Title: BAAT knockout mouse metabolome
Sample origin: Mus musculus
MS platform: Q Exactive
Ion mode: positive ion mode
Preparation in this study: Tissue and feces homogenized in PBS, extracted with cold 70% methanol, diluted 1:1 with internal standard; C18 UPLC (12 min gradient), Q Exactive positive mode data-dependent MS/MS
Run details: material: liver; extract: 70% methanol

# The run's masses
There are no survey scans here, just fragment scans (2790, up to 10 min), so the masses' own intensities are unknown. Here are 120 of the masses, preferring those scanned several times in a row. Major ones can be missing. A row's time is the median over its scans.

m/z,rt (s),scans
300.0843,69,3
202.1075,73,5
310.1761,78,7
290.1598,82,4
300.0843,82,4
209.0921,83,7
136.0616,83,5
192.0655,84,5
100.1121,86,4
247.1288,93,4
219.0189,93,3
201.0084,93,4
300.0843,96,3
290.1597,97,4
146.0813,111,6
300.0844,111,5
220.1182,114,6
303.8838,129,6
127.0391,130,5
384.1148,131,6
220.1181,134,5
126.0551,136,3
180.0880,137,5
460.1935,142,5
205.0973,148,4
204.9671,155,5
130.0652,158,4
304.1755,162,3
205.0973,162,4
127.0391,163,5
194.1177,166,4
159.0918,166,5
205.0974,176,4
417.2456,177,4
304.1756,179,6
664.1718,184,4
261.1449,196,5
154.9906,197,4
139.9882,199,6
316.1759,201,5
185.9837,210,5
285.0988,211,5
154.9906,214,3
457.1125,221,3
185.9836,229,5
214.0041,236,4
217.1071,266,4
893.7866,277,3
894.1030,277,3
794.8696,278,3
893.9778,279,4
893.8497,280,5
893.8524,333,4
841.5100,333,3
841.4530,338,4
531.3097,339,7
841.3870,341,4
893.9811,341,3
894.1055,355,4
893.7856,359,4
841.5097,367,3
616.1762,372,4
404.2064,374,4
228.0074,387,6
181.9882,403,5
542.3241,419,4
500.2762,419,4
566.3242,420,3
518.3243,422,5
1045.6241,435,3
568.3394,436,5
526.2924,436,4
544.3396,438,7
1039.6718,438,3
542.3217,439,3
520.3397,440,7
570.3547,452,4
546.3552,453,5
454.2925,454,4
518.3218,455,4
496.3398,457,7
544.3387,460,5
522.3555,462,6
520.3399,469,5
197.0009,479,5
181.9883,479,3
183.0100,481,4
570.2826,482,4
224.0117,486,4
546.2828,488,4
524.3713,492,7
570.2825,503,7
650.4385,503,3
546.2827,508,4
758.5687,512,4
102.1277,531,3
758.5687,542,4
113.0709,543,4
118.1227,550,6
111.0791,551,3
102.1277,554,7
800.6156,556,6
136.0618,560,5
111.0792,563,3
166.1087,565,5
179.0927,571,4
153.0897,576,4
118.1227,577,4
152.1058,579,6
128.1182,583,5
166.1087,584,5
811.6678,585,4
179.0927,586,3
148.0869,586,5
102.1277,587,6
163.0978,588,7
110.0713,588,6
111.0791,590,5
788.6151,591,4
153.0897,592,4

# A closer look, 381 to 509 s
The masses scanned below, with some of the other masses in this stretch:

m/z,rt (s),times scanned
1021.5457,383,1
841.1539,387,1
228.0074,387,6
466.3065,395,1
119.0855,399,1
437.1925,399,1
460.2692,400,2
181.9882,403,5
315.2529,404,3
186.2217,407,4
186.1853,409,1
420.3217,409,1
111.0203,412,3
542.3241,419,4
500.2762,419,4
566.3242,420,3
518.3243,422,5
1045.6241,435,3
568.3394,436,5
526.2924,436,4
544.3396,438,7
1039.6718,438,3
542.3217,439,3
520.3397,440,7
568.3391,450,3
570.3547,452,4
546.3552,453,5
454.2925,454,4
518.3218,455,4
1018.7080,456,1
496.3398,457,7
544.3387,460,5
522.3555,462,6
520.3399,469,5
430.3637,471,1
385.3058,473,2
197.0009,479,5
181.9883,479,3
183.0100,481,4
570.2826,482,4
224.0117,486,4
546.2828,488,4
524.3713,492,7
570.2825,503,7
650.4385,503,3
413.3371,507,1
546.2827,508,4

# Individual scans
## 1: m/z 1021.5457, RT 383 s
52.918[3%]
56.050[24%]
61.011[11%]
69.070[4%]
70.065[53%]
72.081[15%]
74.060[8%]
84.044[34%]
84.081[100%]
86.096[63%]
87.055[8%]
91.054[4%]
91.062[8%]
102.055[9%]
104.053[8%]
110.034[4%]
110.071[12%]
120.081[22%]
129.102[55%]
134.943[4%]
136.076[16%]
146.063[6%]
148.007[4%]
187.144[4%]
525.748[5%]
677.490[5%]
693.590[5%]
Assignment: Small ions: 136.076 C8H10NO+, 110.071 C5H8N3+, 102.055 C4H8NO2+, 87.055 C3H7N2O+, 86.096 C5H12N+, 84.081 C5H10N+, 84.044 C4H6NO+, 74.060 C3H8NO+, 72.081 C4H10N+, 70.065 C4H8N+, 56.050 C3H6N+. Possible markers: 136.076 (tyrosine immonium), 86.096 (leucine or isoleucine immonium), 84.081 (lysine or pipecolate immonium).

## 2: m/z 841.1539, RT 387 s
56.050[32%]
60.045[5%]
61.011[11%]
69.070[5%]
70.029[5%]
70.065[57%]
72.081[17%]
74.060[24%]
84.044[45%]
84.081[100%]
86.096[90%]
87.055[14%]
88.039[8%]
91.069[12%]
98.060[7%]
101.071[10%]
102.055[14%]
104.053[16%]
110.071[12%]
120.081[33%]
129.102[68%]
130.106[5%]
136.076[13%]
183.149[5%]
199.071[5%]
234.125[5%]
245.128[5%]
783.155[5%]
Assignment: Small ions: 136.076 C8H10NO+, 110.071 C5H8N3+, 102.055 C4H8NO2+, 101.071 C4H9N2O+, 98.060 C5H8NO+, 88.039 C3H6NO2+, 87.055 C3H7N2O+, 86.096 C5H12N+, 84.081 C5H10N+, 84.044 C4H6NO+, 74.060 C3H8NO+, 72.081 C4H10N+, 70.065 C4H8N+, 56.050 C3H6N+. Possible markers: 86.096 (leucine or isoleucine immonium), 84.081 (lysine or pipecolate immonium), 84.044 (glutamate or glutamine fragment).

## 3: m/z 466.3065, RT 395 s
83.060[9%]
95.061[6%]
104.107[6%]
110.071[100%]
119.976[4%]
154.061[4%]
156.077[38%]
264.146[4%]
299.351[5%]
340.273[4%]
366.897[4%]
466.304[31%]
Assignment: Likely His-C22:6, CCC=CCC=CCC=CCC=CCC=CCC=CCCC(=O)NC(Cc1ncc[nH]1)C(=O)O or a close isomer (C28H39N3O3, [M+H]+). (p = 0.75). Likely class: Carboxylic acids and derivatives.
Chance of each structure for C28H39N3O3 [M+H]+: His-C22:6, CCC=CCC=CCC=CCC=CCC=CCC=CCCC(=O)NC(Cc1ncc[nH]1)C(=O)O 12%; something else 88%
Fragment ions: m/z 466.304 C28H40N3O3+ precursor; m/z 156.077 C6H10N3O2+; m/z 110.071 C5H8N3+; m/z 104.107 C5H14NO+; m/z 95.061 C5H7N2+; m/z 83.060 C4H7N2+

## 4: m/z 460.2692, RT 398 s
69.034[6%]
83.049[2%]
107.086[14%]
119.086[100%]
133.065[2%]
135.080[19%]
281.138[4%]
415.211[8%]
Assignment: Best ion formula, uncertain: C26H38NO6+. This scan alone may not settle the call. (p = 0.70).
Fragment ions: m/z 415.211 C24H31O6+; m/z 281.138 C15H21O5+; m/z 135.080 C9H11O+; m/z 119.086 C9H11+; m/z 107.086 C8H11+; m/z 69.034 C4H5O+

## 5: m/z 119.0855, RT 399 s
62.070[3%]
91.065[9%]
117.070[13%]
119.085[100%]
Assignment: Ion formula C9H11+; adduct and structure open.

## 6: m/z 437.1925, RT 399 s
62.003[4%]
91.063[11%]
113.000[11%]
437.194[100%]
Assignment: Best ion formula, uncertain: C24H30NaO6+. This scan alone may not settle the call.

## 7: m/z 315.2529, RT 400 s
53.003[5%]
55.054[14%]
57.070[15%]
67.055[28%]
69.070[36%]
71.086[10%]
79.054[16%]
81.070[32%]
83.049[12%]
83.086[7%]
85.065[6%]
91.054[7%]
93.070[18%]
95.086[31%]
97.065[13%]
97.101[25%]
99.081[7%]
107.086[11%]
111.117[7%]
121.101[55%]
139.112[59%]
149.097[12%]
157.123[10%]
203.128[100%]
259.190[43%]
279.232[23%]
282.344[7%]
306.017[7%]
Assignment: [M+H]+ of C18H34O4, probably Dibutyl sebacate, CCCCOC(=O)CCCCCCCCC(=O)OCCCC. (p = 0.89). Likely class: Fatty Acyls.
Chance of each structure for C18H34O4 [M+H]+: Dibutyl sebacate, CCCCOC(=O)CCCCCCCCC(=O)OCCCC 89%; something else 11%
Fragment ions: m/z 279.232 C18H31O2+; m/z 259.190 C14H27O4+ (piece *OC(=O)CCCCCCCCC(=O)OCCCC); m/z 203.128 C10H19O4+; m/z 157.123 C9H17O2+ (piece *CCCCC(=O)OCCCC); m/z 149.097 C10H13O+; m/z 139.112 C9H15O+; m/z 121.101 C9H13+; m/z 111.117 C8H15+; m/z 107.086 C8H11+; m/z 99.081 C6H11O+; m/z 97.101 C7H13+; m/z 97.065 C6H9O+; m/z 95.086 C7H11+; m/z 93.070 C7H9+; m/z 91.054 C7H7+; m/z 85.065 C5H9O+; m/z 83.086 C6H11+; m/z 83.049 C5H7O+; m/z 81.070 C6H9+; m/z 79.054 C6H7+; m/z 71.086 C5H11+; m/z 69.070 C5H9+; m/z 67.055 C5H7+; m/z 57.070 C4H9+ (piece *CCCC); m/z 55.054 C4H7+; m/z 53.003 C3HO+

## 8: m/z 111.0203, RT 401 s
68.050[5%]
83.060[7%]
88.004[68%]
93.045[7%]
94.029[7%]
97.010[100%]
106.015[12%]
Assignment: Unassigned.

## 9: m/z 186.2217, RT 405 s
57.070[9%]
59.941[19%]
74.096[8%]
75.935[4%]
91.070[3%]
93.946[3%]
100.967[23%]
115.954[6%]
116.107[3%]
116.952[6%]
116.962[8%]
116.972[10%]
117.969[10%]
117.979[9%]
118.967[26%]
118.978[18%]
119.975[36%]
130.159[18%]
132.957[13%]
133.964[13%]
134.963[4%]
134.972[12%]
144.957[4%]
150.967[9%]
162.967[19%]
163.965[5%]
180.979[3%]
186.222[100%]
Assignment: Ion formula C12H28N+; adduct and structure open. Some main peaks are unassigned, so the spectrum may be mixed.

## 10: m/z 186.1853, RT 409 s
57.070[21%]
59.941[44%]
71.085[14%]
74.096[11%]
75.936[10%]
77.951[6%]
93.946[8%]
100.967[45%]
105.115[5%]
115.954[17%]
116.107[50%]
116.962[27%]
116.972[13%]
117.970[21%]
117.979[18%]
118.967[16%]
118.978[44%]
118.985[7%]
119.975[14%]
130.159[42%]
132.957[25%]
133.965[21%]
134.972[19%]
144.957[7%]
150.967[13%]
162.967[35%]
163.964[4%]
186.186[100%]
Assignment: C11H24NO+; most likely C11H23NO as [M+H]+. No structure assigned.

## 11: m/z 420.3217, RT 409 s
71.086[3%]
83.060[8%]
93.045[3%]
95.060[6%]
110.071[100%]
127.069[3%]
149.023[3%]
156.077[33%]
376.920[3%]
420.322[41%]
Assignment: A weak lead: FA 18:1 amide of histidine, C24H41N3O3, [M+H]+. (p = 0.55).
Fragment ions: m/z 420.322 C24H42N3O3+ precursor; m/z 156.077 C6H10N3O2+; m/z 110.071 C5H8N3+; m/z 95.060 C5H7N2+; m/z 83.060 C4H7N2+

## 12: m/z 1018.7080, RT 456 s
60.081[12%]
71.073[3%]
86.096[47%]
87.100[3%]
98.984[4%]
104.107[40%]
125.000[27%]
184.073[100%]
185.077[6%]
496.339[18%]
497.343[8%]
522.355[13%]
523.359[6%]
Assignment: Small ions: 104.107 C5H14NO+, 86.096 C5H12N+, 60.081 C3H10N+. Possible markers: 104.107 (choline).

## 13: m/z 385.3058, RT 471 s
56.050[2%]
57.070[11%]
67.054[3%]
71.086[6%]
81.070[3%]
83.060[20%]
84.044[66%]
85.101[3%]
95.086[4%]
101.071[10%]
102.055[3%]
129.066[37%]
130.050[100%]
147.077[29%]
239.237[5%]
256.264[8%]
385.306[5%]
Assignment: C21H40N2O4, seen as [M+H]+. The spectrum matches Gln-C16:0, CCCCCCCCCCCCCCCC(=O)NC(CCC(N)=O)C(=O)O (MSI level 2). Branching and double-bond position are not determined by this spectrum.
Fragment ions: m/z 385.306 C21H41N2O4+ precursor; m/z 256.264 C16H34NO+; m/z 147.077 C5H11N2O3+; m/z 130.050 C5H8NO3+; m/z 129.066 C5H9N2O2+; m/z 102.055 C4H8NO2+; m/z 101.071 C4H9N2O+; m/z 95.086 C7H11+; m/z 85.101 C6H13+; m/z 84.044 C4H6NO+; m/z 83.060 C4H7N2+; m/z 81.070 C6H9+; m/z 71.086 C5H11+; m/z 67.054 C5H7+; m/z 57.070 C4H9+; m/z 56.050 C3H6N+

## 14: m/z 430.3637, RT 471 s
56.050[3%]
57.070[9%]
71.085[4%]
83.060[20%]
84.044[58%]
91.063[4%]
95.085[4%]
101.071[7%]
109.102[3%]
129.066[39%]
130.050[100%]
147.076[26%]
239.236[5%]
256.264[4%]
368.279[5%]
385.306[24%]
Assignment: N-Stearoyl glutamine, CCCCCCCCCCCCCCCCCC(=O)NC(CCC(N)=O)C(=O)O or a close isomer (C23H44N2O4, [M+NH4]+). (p = 0.94). Likely class: Carboxylic acids and derivatives.
Chance of each structure for C23H44N2O4 [M+NH4]+: N-Stearoyl glutamine, CCCCCCCCCCCCCCCCCC(=O)NC(CCC(N)=O)C(=O)O 28%; 5-(ethylamino)-2-(hexadecanoylamino)-5-oxopentanoic acid, CCCCCCCCCCCCCCCC(=O)NC(CCC(=O)NCC)C(=O)O 6%; something else 66%
Fragment ions: m/z 385.306 C21H41N2O4+; m/z 147.076 C5H11N2O3+; m/z 130.050 C5H8NO3+; m/z 129.066 C5H9N2O2+; m/z 101.071 C4H9N2O+; m/z 95.085 C7H11+; m/z 84.044 C4H6NO+; m/z 83.060 C4H7N2+; m/z 71.085 C5H11+; m/z 57.070 C4H9+

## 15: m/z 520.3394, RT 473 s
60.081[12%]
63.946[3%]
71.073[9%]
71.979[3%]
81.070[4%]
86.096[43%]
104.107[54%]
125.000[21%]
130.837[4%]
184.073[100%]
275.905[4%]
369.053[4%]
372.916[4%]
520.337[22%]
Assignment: Level 3: LPC 18:2 | C26H50NO7P | [M+H]+.
Fragment ions: m/z 520.337 C26H51NO7P+ precursor; m/z 184.073 C5H15NO4P+; m/z 125.000 C2H6O4P+; m/z 104.107 C5H14NO+; m/z 86.096 C5H12N+; m/z 60.081 C3H10N+

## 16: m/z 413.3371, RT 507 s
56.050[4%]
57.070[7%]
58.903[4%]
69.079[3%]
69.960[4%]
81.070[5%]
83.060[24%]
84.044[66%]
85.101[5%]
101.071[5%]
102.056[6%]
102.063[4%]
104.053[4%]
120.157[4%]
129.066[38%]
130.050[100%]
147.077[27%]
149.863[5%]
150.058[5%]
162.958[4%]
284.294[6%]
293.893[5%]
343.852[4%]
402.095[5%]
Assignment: [M+H]+ of C23H44N2O4; a weak lead is N-Stearoyl glutamine, CCCCCCCCCCCCCCCCCC(=O)NC(CCC(N)=O)C(=O)O or something close to it. (p = 0.56). Likely class: Carboxylic acids and derivatives.
Fragment ions: m/z 284.294 C18H38NO+; m/z 147.077 C5H11N2O3+; m/z 130.050 C5H8NO3+; m/z 129.066 C5H9N2O2+; m/z 102.056 C4H8NO2+; m/z 101.071 C4H9N2O+; m/z 85.101 C6H13+; m/z 84.044 C4H6NO+; m/z 83.060 C4H7N2+; m/z 81.070 C6H9+; m/z 57.070 C4H9+; m/z 56.050 C3H6N+

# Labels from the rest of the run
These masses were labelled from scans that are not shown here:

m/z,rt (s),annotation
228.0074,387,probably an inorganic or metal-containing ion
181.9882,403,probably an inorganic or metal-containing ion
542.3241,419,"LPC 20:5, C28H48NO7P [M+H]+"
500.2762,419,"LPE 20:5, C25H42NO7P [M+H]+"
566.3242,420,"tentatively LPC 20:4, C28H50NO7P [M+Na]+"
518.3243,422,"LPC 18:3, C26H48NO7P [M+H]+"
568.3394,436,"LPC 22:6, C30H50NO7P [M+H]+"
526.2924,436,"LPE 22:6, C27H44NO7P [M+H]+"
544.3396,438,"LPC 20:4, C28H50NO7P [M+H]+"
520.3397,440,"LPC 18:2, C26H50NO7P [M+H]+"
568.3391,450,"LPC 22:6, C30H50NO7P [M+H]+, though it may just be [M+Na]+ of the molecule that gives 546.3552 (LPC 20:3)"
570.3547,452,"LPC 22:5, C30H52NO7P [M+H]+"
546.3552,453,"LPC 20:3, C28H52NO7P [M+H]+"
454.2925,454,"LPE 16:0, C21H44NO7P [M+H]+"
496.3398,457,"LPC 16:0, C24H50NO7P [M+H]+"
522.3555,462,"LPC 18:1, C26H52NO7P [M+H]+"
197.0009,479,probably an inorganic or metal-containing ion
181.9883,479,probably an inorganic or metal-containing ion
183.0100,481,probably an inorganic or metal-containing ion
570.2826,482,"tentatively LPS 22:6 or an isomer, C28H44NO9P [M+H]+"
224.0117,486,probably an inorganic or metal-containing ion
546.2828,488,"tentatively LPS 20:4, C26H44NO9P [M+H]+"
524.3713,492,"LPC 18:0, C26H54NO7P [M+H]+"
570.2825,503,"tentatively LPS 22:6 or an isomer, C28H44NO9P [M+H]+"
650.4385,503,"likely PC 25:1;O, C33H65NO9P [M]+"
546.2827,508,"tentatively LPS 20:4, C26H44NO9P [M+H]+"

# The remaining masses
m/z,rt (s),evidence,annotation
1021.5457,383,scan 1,unknown
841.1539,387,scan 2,unknown
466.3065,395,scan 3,"likely His-C22:6 or an isomer, C28H39N3O3 [M+H]+"
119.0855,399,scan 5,probably C9H11+
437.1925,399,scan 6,tentatively C24H30NaO6+
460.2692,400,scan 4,tentatively C26H38NO6+
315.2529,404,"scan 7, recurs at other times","likely Dibutyl sebacate, C18H34O4 [M+H]+, usually a lab contaminant (perhaps background, or a peak's tail)"
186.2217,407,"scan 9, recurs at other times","probably C12H28N+ (the spectrum may be mixed) (perhaps background, or a peak's tail)"
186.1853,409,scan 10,probably C11H23NO [M+H]+
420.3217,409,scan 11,"tentatively FA 18:1 amide of histidine, C24H41N3O3 [M+H]+"
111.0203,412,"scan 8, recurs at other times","unknown (perhaps background, or a peak's tail)"
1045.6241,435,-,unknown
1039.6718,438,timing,probably [2M+H]+ of the molecule that gives 520.3397 (LPC 18:2)
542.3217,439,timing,probably [M+Na]+ of the molecule that gives 520.3397 (LPC 18:2)
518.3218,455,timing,probably [M+Na]+ of the molecule that gives 496.3398 (LPC 16:0)
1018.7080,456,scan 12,unknown
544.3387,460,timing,probably [M+Na]+ of the molecule that gives 522.3555 (LPC 18:1)
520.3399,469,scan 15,"LPC 18:2, C26H50NO7P [M+H]+"
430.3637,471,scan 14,"N-Stearoyl glutamine or an isomer, C23H44N2O4 [M+NH4]+"
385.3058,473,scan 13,"putatively Gln-C16:0 or an isomer, C21H40N2O4 [M+H]+"
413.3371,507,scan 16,"tentatively N-Stearoyl glutamine or an isomer, C23H44N2O4 [M+H]+"

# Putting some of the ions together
- At 440 s, 3 masses probably come from one molecule, LPC 18:2 (C26H50NO7P): 520.3397 [M+H]+, 542.3217 [M+Na]+ and 1039.6718 [2M+H]+.
- At 457 s, 2 masses probably come from one molecule, LPC 16:0 (C24H50NO7P): 496.3398 [M+H]+ and 518.3218 [M+Na]+.
- At 462 s, 2 masses probably come from one molecule, LPC 18:1 (C26H52NO7P): 522.3555 [M+H]+ and 544.3387 [M+Na]+.